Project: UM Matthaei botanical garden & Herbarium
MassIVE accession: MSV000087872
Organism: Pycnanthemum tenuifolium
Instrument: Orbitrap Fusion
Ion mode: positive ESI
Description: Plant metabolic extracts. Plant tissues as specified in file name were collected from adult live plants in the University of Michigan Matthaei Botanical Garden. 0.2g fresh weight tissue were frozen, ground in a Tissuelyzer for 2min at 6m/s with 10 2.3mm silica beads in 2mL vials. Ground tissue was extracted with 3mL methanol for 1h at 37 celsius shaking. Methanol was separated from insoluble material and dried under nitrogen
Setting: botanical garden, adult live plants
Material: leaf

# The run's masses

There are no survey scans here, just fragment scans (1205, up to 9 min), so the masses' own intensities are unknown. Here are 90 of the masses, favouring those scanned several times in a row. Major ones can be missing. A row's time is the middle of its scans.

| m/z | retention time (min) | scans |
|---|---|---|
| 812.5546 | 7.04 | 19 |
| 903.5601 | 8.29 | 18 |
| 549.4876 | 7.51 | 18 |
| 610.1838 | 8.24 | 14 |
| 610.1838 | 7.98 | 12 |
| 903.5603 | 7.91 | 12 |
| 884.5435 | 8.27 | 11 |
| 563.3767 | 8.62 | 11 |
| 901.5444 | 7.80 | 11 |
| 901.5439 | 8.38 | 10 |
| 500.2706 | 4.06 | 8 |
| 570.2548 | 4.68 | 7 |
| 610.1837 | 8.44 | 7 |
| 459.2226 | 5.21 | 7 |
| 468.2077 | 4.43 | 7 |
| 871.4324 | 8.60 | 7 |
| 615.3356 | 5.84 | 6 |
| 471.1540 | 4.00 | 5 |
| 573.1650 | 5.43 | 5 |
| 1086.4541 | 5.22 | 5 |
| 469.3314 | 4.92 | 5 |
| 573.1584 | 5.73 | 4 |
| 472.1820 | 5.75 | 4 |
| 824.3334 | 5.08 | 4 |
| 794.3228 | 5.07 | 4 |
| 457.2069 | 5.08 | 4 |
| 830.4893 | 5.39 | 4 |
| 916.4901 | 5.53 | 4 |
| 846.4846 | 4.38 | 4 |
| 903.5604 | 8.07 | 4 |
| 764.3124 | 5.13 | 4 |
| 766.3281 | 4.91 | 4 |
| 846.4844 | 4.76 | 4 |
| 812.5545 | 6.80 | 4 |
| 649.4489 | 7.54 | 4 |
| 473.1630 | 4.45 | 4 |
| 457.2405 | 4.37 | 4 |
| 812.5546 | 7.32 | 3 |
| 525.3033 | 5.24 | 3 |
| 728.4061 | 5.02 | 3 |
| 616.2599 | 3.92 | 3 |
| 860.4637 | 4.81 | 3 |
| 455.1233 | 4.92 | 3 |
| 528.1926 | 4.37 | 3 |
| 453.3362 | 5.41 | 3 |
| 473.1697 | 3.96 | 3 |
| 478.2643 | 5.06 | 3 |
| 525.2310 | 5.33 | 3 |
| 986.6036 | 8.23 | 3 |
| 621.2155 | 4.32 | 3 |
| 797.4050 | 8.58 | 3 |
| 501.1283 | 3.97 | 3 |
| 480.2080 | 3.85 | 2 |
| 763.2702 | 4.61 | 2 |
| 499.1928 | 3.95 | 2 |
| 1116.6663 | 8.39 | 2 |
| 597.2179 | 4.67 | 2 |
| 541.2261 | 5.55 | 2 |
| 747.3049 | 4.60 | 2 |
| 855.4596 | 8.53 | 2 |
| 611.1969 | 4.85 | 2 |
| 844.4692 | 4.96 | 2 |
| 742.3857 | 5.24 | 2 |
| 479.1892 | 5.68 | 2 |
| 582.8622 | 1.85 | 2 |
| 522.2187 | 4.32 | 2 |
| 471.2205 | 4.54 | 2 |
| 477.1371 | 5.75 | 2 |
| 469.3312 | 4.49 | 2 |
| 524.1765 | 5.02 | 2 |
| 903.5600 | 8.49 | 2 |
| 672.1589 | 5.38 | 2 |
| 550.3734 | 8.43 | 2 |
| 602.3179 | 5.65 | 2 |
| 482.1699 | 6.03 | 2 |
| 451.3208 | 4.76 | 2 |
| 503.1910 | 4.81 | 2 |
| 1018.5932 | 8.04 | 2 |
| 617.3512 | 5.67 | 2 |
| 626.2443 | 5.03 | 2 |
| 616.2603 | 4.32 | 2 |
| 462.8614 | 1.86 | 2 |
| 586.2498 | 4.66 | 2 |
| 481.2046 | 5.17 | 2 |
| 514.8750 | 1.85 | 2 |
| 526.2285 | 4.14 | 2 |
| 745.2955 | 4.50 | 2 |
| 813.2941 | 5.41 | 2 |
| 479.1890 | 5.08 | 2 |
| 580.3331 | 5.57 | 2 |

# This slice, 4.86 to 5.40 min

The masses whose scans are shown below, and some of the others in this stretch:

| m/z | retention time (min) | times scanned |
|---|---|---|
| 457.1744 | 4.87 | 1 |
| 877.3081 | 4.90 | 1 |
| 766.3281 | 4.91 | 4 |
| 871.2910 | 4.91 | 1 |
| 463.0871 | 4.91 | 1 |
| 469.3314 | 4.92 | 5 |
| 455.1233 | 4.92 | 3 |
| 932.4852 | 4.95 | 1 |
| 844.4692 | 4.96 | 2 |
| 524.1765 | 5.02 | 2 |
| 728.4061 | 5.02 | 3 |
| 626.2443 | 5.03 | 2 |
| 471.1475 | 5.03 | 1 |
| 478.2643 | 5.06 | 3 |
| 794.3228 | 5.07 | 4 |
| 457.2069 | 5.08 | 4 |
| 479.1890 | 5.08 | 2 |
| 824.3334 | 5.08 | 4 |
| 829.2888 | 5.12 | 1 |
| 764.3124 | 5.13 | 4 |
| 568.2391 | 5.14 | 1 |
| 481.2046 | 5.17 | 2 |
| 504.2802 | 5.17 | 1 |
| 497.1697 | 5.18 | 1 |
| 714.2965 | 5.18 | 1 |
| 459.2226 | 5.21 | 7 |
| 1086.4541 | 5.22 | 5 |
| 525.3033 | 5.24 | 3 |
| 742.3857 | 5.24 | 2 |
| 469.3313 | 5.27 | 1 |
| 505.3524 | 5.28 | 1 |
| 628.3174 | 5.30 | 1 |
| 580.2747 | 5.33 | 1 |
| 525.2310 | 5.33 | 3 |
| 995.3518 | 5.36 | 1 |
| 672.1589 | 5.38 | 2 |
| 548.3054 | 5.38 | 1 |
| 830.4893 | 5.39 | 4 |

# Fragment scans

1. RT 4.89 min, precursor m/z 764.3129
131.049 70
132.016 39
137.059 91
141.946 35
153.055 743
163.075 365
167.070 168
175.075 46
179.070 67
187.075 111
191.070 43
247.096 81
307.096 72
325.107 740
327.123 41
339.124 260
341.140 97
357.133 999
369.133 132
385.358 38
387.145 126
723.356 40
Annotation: Likely formula C37H46O16 ([M+NH4]+, ion C37H50NO16+).
Annotated peaks: m/z 131.049 C9H7O+; m/z 137.059 C8H9O2+; m/z 153.055 C8H9O3+; m/z 163.075 C10H11O2+; m/z 167.070 C9H11O3+; m/z 175.075 C11H11O2+; m/z 179.070 C10H11O3+; m/z 187.075 C12H11O2+; m/z 191.070 C11H11O3+; m/z 247.096 C14H15O4+; m/z 307.096 C19H15O4+; m/z 325.107 C19H17O5+; m/z 327.123 C19H19O5+; m/z 339.124 C20H19O5+; m/z 341.140 C20H21O5+; m/z 357.133 C20H21O6+; m/z 369.133 C21H21O6+; m/z 387.145 C21H23O7+
Ranked candidates for C37H46O16 [M+NH4]+: COc1cc(C(O)C(CO)Oc2c(OC)cc(C3Oc4c(OC)cc(C=CCO)cc4C3COC3OC(CO)C(O)C(O)C3O)cc2OC)ccc1O: 0.12; COc1cc(C(O)C(CO)Oc2c(OC)cc(C3Oc4c(OC)cc(C=CCO)cc4C3CO)cc2OC)ccc1OC1OC(CO)C(O)C(O)C1O (in silico): 0.03; not listed: 0.85

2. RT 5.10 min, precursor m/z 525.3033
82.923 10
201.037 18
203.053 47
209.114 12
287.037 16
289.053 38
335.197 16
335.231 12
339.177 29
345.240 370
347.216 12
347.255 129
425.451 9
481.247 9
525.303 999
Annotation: Likely formula C26H46O9 ([M+Na]+, ion C26H46NaO9+).
Annotated peaks: m/z 201.037 C6H10NaO6+; m/z 203.053 C6H12NaO6+; m/z 287.037 C9H12NaO9+; m/z 289.053 C9H14NaO9+; m/z 339.177 C16H28NaO6+; m/z 345.240 C20H34NaO3+; m/z 347.255 C20H36NaO3+; m/z 525.303 C26H46NaO9+ (precursor)

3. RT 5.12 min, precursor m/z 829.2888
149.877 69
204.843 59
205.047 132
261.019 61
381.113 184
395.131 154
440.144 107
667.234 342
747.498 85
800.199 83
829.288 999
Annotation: Likely formula C39H50O18 ([M+Na]+, ion C39H50NaO18+). Likely class: Lignan glycosides.
Annotated peaks: m/z 205.047 C9H10NaO4+; m/z 381.113 C25H17O4+; m/z 395.131 C17H24NaO9+; m/z 440.144 C22H25NaO8+•; m/z 667.234 C33H40NaO13+; m/z 829.288 C39H50NaO18+ (precursor)
Ranked candidates for C39H50O18 [M+Na]+: COc1cc(C2OCC3C(c4cc(OC)c(OC(CO)C(O)c5cc(OC)c(OC6OC(CO)C(O)C(O)C6O)c(OC)c5)c(OC)c4)OCC23)cc(OC)c1O: 0.29; COc1cc(C(O)C(CO)Oc2c(OC)cc(C3OCC4C(c5cc(OC)c(OC6OC(CO)C(O)C(O)C6O)c(OC)c5)OCC34)cc2OC)cc(OC)c1O: 0.07; COc1cc(C2OCC3C(c4cc(OC)c(OC(CO)C(O)c5ccc(OC)c(OC6OC(CO)C(O)C(O)C6O)c5OC)c(OC)c4)OCC23)cc(OC)c1O (in silico): 0.03; not listed: 0.61

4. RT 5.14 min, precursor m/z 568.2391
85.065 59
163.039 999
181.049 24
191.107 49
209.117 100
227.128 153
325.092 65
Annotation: Likely formula C27H34O12 ([M+NH4]+, ion C27H38NO12+).
Annotated peaks: m/z 85.065 C5H9O+; m/z 163.039 C9H7O3+; m/z 191.107 C12H15O2+; m/z 209.117 C12H17O3+; m/z 227.128 C12H19O4+; m/z 325.092 C15H17O8+
Ranked candidates for C27H34O12 [M+NH4]+: O=C(O)CC1CCC(=O)C1CC=CCCOC1OC(COC(=O)C=Cc2ccc(O)c(O)c2)C(O)C(O)C1O: 0.20; not listed: 0.80

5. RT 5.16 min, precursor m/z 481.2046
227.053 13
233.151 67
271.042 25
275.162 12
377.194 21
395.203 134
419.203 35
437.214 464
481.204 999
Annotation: Likely formula C22H34O10 ([M+Na]+, ion C22H34NaO10+).
Annotated peaks: m/z 233.151 C13H22NaO2+; m/z 271.042 C9H12NaO8+; m/z 377.194 C19H30NaO6+; m/z 395.203 C19H32NaO7+ loss of C3H2O3; m/z 419.203 C21H32NaO7+ loss of CH2O3; m/z 437.214 C21H34NaO8+ loss of CO2; m/z 481.204 C22H34NaO10+ (precursor)
Ranked candidates for C22H34O10 [M+Na]+: CC1=CC(=O)CC(C)(C)C1CCC(C)OC1OC(COC(=O)CC(=O)O)C(O)C(O)C1O: 0.35; not listed: 0.65

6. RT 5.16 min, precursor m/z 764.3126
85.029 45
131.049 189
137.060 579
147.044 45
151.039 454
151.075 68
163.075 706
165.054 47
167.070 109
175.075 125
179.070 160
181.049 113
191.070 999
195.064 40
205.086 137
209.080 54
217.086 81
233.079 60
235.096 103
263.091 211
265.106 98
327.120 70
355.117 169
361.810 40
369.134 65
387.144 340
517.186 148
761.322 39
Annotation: Likely formula C37H46O16 ([M+NH4]+, ion C37H50NO16+). Likely class: Lignan glycosides.
Annotated peaks: m/z 85.029 C4H5O2+; m/z 131.049 C9H7O+; m/z 137.060 C8H9O2+; m/z 147.044 C9H7O2+; m/z 151.039 C8H7O3+; m/z 151.075 C9H11O2+; m/z 163.075 C10H11O2+; m/z 165.054 C9H9O3+; m/z 167.070 C9H11O3+; m/z 175.075 C11H11O2+; m/z 179.070 C10H11O3+; m/z 181.049 C9H9O4+; m/z 191.070 C11H11O3+; m/z 195.064 C10H11O4+; m/z 205.086 C12H13O3+; m/z 209.080 C11H13O4+; m/z 217.086 C13H13O3+; m/z 235.096 C13H15O4+; m/z 263.091 C14H15O5+; m/z 265.106 C14H17O5+; m/z 355.117 C20H19O6+; m/z 369.134 C21H21O6+; m/z 387.144 C21H23O7+

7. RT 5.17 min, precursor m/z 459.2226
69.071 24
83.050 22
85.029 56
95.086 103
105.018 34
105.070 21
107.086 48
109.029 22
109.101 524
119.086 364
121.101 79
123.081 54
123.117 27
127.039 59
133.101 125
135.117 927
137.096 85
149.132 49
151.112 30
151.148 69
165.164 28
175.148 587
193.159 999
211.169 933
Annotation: Comes out with scan 5, and together they fit one molecule, C22H34O10, as [M+Na]+ there and [M+H]+ here. [M+H]+ of C22H34O10; a weak lead is CC1=CC(=O)CC(C)(C)C1CCC(C)OC1OC(COC(=O)CC(=O)O)C(O)C(O)C1O or something close to it.
Annotated peaks: m/z 85.029 C4H5O2+; m/z 95.086 C7H11+; m/z 107.086 C8H11+; m/z 109.101 C8H13+; m/z 119.086 C9H11+; m/z 121.101 C9H13+; m/z 123.081 C8H11O+; m/z 127.039 C6H7O3+; m/z 133.101 C10H13+; m/z 135.117 C10H15+; m/z 137.096 C9H13O+; m/z 149.132 C11H17+; m/z 151.148 C11H19+; m/z 175.148 C13H19+; m/z 193.159 C13H21O+; m/z 211.169 C13H23O2+

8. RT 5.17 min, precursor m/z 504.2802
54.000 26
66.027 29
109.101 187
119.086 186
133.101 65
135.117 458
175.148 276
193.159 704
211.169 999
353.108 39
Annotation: Likely formula C24H38O10 ([M+NH4]+, ion C24H42NO10+). Likely class: Fatty Acyls.
Annotated peaks: m/z 109.101 C8H13+; m/z 119.086 C9H11+; m/z 133.101 C10H13+; m/z 135.117 C10H15+; m/z 175.148 C13H19+; m/z 193.159 C13H21O+; m/z 211.169 C13H23O2+

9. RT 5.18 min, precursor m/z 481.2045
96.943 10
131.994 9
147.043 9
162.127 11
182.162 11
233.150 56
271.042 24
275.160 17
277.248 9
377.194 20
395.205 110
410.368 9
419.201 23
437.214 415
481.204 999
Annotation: Comes out with scan 7, and the two masses fit one molecule, C22H34O10, as [M+H]+ there and [M+Na]+ here. That would make the ion C22H34NaO10+.
Annotated peaks: m/z 233.150 C13H22NaO2+; m/z 271.042 C9H12NaO8+; m/z 377.194 C19H30NaO6+; m/z 395.205 C19H32NaO7+ loss of C3H2O3; m/z 437.214 C21H34NaO8+ loss of CO2; m/z 481.204 C22H34NaO10+ (precursor)
Ranked candidates for C22H34O10 [M+Na]+: CC1=CC(=O)CC(C)(C)C1CCC(C)OC1OC(COC(=O)CC(=O)O)C(O)C(O)C1O: 0.35; not listed: 0.65

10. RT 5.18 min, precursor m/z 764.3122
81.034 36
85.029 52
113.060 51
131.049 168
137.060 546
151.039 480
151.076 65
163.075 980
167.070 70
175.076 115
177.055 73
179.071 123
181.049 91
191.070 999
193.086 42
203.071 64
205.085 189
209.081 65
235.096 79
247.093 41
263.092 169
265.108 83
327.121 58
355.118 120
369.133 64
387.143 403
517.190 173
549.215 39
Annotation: Likely formula C37H46O16 ([M+NH4]+, ion C37H50NO16+). Likely class: Lignan glycosides.
Annotated peaks: m/z 85.029 C4H5O2+; m/z 113.060 C6H9O2+; m/z 131.049 C9H7O+; m/z 137.060 C8H9O2+; m/z 151.039 C8H7O3+; m/z 151.076 C9H11O2+; m/z 163.075 C10H11O2+; m/z 167.070 C9H11O3+; m/z 175.076 C11H11O2+; m/z 177.055 C10H9O3+; m/z 179.071 C10H11O3+; m/z 181.049 C9H9O4+; m/z 191.070 C11H11O3+; m/z 193.086 C11H13O3+; m/z 203.071 C12H11O3+; m/z 205.085 C12H13O3+; m/z 209.081 C11H13O4+; m/z 235.096 C13H15O4+; m/z 263.092 C14H15O5+; m/z 265.108 C14H17O5+; m/z 355.118 C20H19O6+; m/z 369.133 C21H21O6+; m/z 387.143 C21H23O7+; m/z 517.190 C23H33O13+

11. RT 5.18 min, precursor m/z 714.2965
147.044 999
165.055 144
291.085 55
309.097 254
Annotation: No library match. Ranked ion formulas (unconfirmed): C33H48NO16+, score 0.74. If right, neutral C33H44O16, [M+NH4]+. Assuming C33H48NO16+: fragment formulas: 309.097 C15H17O7+, 291.085 C15H15O6+, 165.055 C9H9O3+, 147.044 C9H7O2+.

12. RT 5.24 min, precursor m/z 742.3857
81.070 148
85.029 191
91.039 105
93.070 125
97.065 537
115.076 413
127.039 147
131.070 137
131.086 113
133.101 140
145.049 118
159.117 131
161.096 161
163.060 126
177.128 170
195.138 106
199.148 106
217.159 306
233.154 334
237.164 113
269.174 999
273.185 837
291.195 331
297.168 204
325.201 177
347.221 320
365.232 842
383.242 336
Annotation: Likely formula C33H56O17 ([M+NH4]+, ion C33H60NO17+). A better scan would help confirm this.
Annotated peaks: m/z 81.070 C6H9+; m/z 85.029 C4H5O2+; m/z 91.039 C3H7O3+; m/z 93.070 C7H9+; m/z 97.065 C6H9O+; m/z 115.076 C6H11O2+; m/z 127.039 C6H7O3+; m/z 131.070 C6H11O3+; m/z 131.086 C10H11+; m/z 133.101 C10H13+; m/z 145.049 C6H9O4+; m/z 159.117 C12H15+; m/z 161.096 C11H13O+; m/z 163.060 C6H11O5+; m/z 177.128 C12H17O+; m/z 195.138 C12H19O2+; m/z 199.148 C15H19+; m/z 217.159 C15H21O+; m/z 233.154 C15H21O2+; m/z 237.164 C18H21+; m/z 269.174 C15H25O4+; m/z 273.185 C18H25O2+; m/z 291.195 C18H27O3+; m/z 325.201 C18H29O5+; m/z 347.221 C21H31O4+; m/z 365.232 C21H33O5+; m/z 383.242 C21H35O6+

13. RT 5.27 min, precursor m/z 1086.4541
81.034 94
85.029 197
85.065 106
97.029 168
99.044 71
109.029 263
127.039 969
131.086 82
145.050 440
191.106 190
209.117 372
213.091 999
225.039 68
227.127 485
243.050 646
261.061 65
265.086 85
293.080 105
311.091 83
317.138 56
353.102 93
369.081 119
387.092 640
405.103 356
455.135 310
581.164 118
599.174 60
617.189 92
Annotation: Likely formula C27H34O11 ([2M+NH4]+, ion C54H72NO22+). Another ion of the same compound would help confirm this.
Annotated peaks: m/z 81.034 C5H5O+; m/z 85.029 C4H5O2+; m/z 85.065 C5H9O+; m/z 97.029 C5H5O2+; m/z 99.044 C5H7O2+; m/z 109.029 C6H5O2+; m/z 127.039 C6H7O3+; m/z 131.086 C10H11+; m/z 145.050 C6H9O4+; m/z 191.106 C12H15O2+; m/z 209.117 C12H17O3+; m/z 213.091 C14H13O2+; m/z 225.039 C10H9O6+; m/z 227.127 C12H19O4+; m/z 243.050 C10H11O7+; m/z 261.061 C10H13O8+; m/z 265.086 C17H13O3+; m/z 293.080 C18H13O4+; m/z 311.091 C18H15O5+; m/z 317.138 C18H21O5+; m/z 353.102 C20H17O6+; m/z 369.081 C16H17O10+; m/z 387.092 C16H19O11+; m/z 405.103 C16H21O12+; m/z 455.135 C24H23O9+; m/z 599.174 C30H31O13+; m/z 617.189 C30H33O14+

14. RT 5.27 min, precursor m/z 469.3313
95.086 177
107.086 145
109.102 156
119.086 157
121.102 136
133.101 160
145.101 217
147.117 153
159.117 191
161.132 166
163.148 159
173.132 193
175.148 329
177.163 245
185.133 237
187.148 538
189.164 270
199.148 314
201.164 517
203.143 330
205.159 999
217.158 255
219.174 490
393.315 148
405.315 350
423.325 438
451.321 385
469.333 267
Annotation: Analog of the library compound (C=C(C)C1CCC2(C(=O)O)CCC3(C)C(CCC4C5(C)CCC(=O)C(C)(C)C5C(O)CC43C)C12); mass difference -2.0157, -H2. So [M+H]+ of C30H44O4. The scaffold is a hypothesis.
Annotated peaks: m/z 95.086 C7H11+; m/z 107.086 C8H11+; m/z 109.102 C8H13+; m/z 119.086 C9H11+; m/z 121.102 C9H13+; m/z 133.101 C10H13+; m/z 145.101 C11H13+; m/z 147.117 C11H15+; m/z 159.117 C12H15+; m/z 161.132 C12H17+; m/z 163.148 C12H19+; m/z 173.132 C13H17+; m/z 175.148 C13H19+; m/z 177.163 C13H21+; m/z 185.133 C14H17+; m/z 187.148 C14H19+; m/z 189.164 C14H21+; m/z 199.148 C15H19+; m/z 201.164 C15H21+; m/z 203.143 C14H19O+; m/z 205.159 C14H21O+; m/z 217.158 C15H21O+; m/z 219.174 C15H23O+; m/z 405.315 C29H41O+ loss of CH2O2 + H2O; m/z 451.321 C30H43O3+ loss of H2O; m/z 469.333 C30H45O4+ (precursor)

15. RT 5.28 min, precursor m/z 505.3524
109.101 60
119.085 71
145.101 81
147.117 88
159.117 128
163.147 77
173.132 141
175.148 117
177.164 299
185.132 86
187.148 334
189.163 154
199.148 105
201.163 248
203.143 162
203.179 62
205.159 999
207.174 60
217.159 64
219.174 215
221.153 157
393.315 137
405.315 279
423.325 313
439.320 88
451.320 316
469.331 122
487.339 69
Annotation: Likely formula C30H48O6 ([M+H]+, ion C30H49O6+). Likely class: Prenol lipids.
Annotated peaks: m/z 109.101 C8H13+; m/z 119.085 C9H11+; m/z 145.101 C11H13+; m/z 147.117 C11H15+; m/z 159.117 C12H15+; m/z 163.147 C12H19+; m/z 173.132 C13H17+; m/z 175.148 C13H19+; m/z 177.164 C13H21+; m/z 187.148 C14H19+; m/z 189.163 C14H21+; m/z 199.148 C15H19+; m/z 201.163 C15H21+; m/z 203.143 C14H19O+; m/z 203.179 C15H23+; m/z 205.159 C14H21O+; m/z 207.174 C14H23O+; m/z 217.159 C15H21O+; m/z 219.174 C15H23O+; m/z 221.153 C14H21O2+; m/z 393.315 C28H41O+; m/z 405.315 C29H41O+; m/z 423.325 C29H43O2+; m/z 439.320 C29H43O3+; m/z 451.320 C30H43O3+ loss of 3 H2O; m/z 469.331 C30H45O4+ loss of 2 H2O
Ranked candidates for C30H48O6 [M+H]+: Myrianthic acid, CC1CCC2(C(=O)O)CCC3(C)C(=CCC4C5(C)CC(O)C(O)C(C)(CO)C5CCC43C)C2C1(C)O: 0.15; Arjungenin, CC1(C)CCC2(C(=O)O)CCC3(C)C(=CCC4C5(C)CC(O)C(O)C(C)(CO)C5CCC43C)C2C1O: 0.10; 1,2,3,19-Tetrahydroxyurs-12-en-28-oic acid, CC1CCC2(C(=O)O)CCC3(C)C(=CCC4C5(C)C(O)C(O)C(O)C(C)(C)C5CCC43C)C2C1(C)O: 0.04; not listed: 0.71

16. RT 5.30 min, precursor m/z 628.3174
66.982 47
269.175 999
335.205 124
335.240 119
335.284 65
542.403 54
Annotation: Ion formula probably C27H50NO15+.
Annotated peaks: m/z 269.175 C15H25O4+; m/z 335.205 C16H31O7+
Ranked candidates for C27H46O15 [M+NH4]+: CC(C)(OC1OC(CO)C(O)C(O)C1O)C1CCC(O)(COC2(CO)OC(CO)C(O)C2O)C2CC(=O)C(C)(O)C2C1: 0.14; not listed: 0.86

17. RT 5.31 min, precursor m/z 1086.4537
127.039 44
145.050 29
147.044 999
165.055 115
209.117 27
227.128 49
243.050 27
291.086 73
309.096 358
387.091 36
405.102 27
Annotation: Likely formula C27H34O11 ([2M+NH4]+, ion C54H72NO22+). Another ion of the same compound would help confirm this.
Annotated peaks: m/z 127.039 C6H7O3+; m/z 147.044 C9H7O2+; m/z 165.055 C9H9O3+; m/z 227.128 C12H19O4+; m/z 291.086 C15H15O6+; m/z 309.096 C15H17O7+

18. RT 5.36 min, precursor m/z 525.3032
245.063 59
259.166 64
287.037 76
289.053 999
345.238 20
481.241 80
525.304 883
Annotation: Likely formula C26H46O9 ([M+Na]+, ion C26H46NaO9+).
Annotated peaks: m/z 245.063 C8H14NaO7+; m/z 259.166 C15H24NaO2+; m/z 287.037 C9H12NaO9+; m/z 289.053 C9H14NaO9+; m/z 481.241 C23H38NaO9+ loss of C3H8; m/z 525.304 C26H46NaO9+ (precursor)

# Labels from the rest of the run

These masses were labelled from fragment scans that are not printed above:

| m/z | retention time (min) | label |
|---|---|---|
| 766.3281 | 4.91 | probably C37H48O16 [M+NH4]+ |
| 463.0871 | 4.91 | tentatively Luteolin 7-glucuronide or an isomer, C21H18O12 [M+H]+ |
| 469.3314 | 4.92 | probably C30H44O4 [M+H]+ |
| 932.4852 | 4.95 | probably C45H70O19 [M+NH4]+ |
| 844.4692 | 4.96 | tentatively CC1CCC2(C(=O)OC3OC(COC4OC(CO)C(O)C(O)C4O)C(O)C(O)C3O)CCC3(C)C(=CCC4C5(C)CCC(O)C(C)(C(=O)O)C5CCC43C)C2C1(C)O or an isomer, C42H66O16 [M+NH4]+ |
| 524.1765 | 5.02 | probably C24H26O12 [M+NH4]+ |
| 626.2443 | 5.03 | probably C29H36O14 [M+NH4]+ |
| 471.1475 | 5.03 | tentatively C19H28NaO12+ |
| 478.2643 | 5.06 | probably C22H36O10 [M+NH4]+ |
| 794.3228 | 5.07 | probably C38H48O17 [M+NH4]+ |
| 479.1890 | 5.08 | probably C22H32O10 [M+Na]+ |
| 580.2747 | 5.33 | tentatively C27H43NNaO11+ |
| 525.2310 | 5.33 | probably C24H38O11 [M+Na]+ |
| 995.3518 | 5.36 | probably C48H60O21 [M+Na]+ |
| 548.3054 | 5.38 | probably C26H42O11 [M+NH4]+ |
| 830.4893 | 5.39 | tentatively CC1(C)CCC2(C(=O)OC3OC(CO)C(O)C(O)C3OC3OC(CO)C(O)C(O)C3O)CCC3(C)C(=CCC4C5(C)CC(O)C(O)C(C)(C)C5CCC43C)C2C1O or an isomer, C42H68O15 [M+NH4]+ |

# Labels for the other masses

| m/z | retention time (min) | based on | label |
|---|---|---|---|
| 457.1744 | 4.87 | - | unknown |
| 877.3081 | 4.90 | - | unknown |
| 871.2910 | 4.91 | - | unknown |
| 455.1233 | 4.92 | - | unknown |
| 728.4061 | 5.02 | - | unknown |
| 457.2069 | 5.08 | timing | probably [M+H]+ of the molecule that gives 479.1890 (C22H32O10) |
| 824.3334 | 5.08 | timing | probably [M+NH4]+ of the molecule that gives 829.2888 (C39H50O18) |
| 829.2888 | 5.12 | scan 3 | probably C39H50O18 [M+Na]+ |
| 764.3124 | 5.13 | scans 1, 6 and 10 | probably C37H46O16 [M+NH4]+ |
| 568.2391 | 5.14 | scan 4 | probably C27H34O12 [M+NH4]+ |
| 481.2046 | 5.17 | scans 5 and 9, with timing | probably [M+Na]+ of the molecule that gives 459.2226 (C22H34O10) |
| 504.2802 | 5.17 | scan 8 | probably C24H38O10 [M+NH4]+ |
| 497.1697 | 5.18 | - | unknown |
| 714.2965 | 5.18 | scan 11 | unknown |
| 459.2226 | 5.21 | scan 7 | tentatively CC1=CC(=O)CC(C)(C)C1CCC(C)OC1OC(COC(=O)CC(=O)O)C(O)C(O)C1O or an isomer, C22H34O10 [M+H]+ |
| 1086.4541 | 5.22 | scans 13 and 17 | probably C27H34O11 [2M+NH4]+ |
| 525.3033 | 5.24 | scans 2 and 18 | probably C26H46O9 [M+Na]+ |
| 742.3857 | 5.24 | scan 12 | probably C33H56O17 [M+NH4]+ |
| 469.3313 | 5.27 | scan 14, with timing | probably [M+H-2H2O]+ of the molecule that gives 505.3524 (C30H48O6) |
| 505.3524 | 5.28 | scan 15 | probably C30H48O6 [M+H]+ |
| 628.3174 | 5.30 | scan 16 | tentatively C27H50NO15+ |
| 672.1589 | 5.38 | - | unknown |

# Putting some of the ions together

- At 5.08 min, 2 masses probably come from one molecule, C22H32O10: 479.1890 [M+Na]+ and 457.2069 [M+H]+.
- At 5.12 min, 2 masses probably come from one molecule, C39H50O18: 829.2888 [M+Na]+ and 824.3334 [M+NH4]+.
- At 5.21 min, 2 masses probably come from one molecule, tentatively CC1=CC(=O)CC(C)(C)C1CCC(C)OC1OC(COC(=O)CC(=O)O)C(O)C(O)C1O or an isomer (C22H34O10): 459.2226 [M+H]+ and 481.2046 [M+Na]+.
- At 5.28 min, 2 masses probably come from one molecule, C30H48O6: 505.3524 [M+H]+ and 469.3313 [M+H-2H2O]+.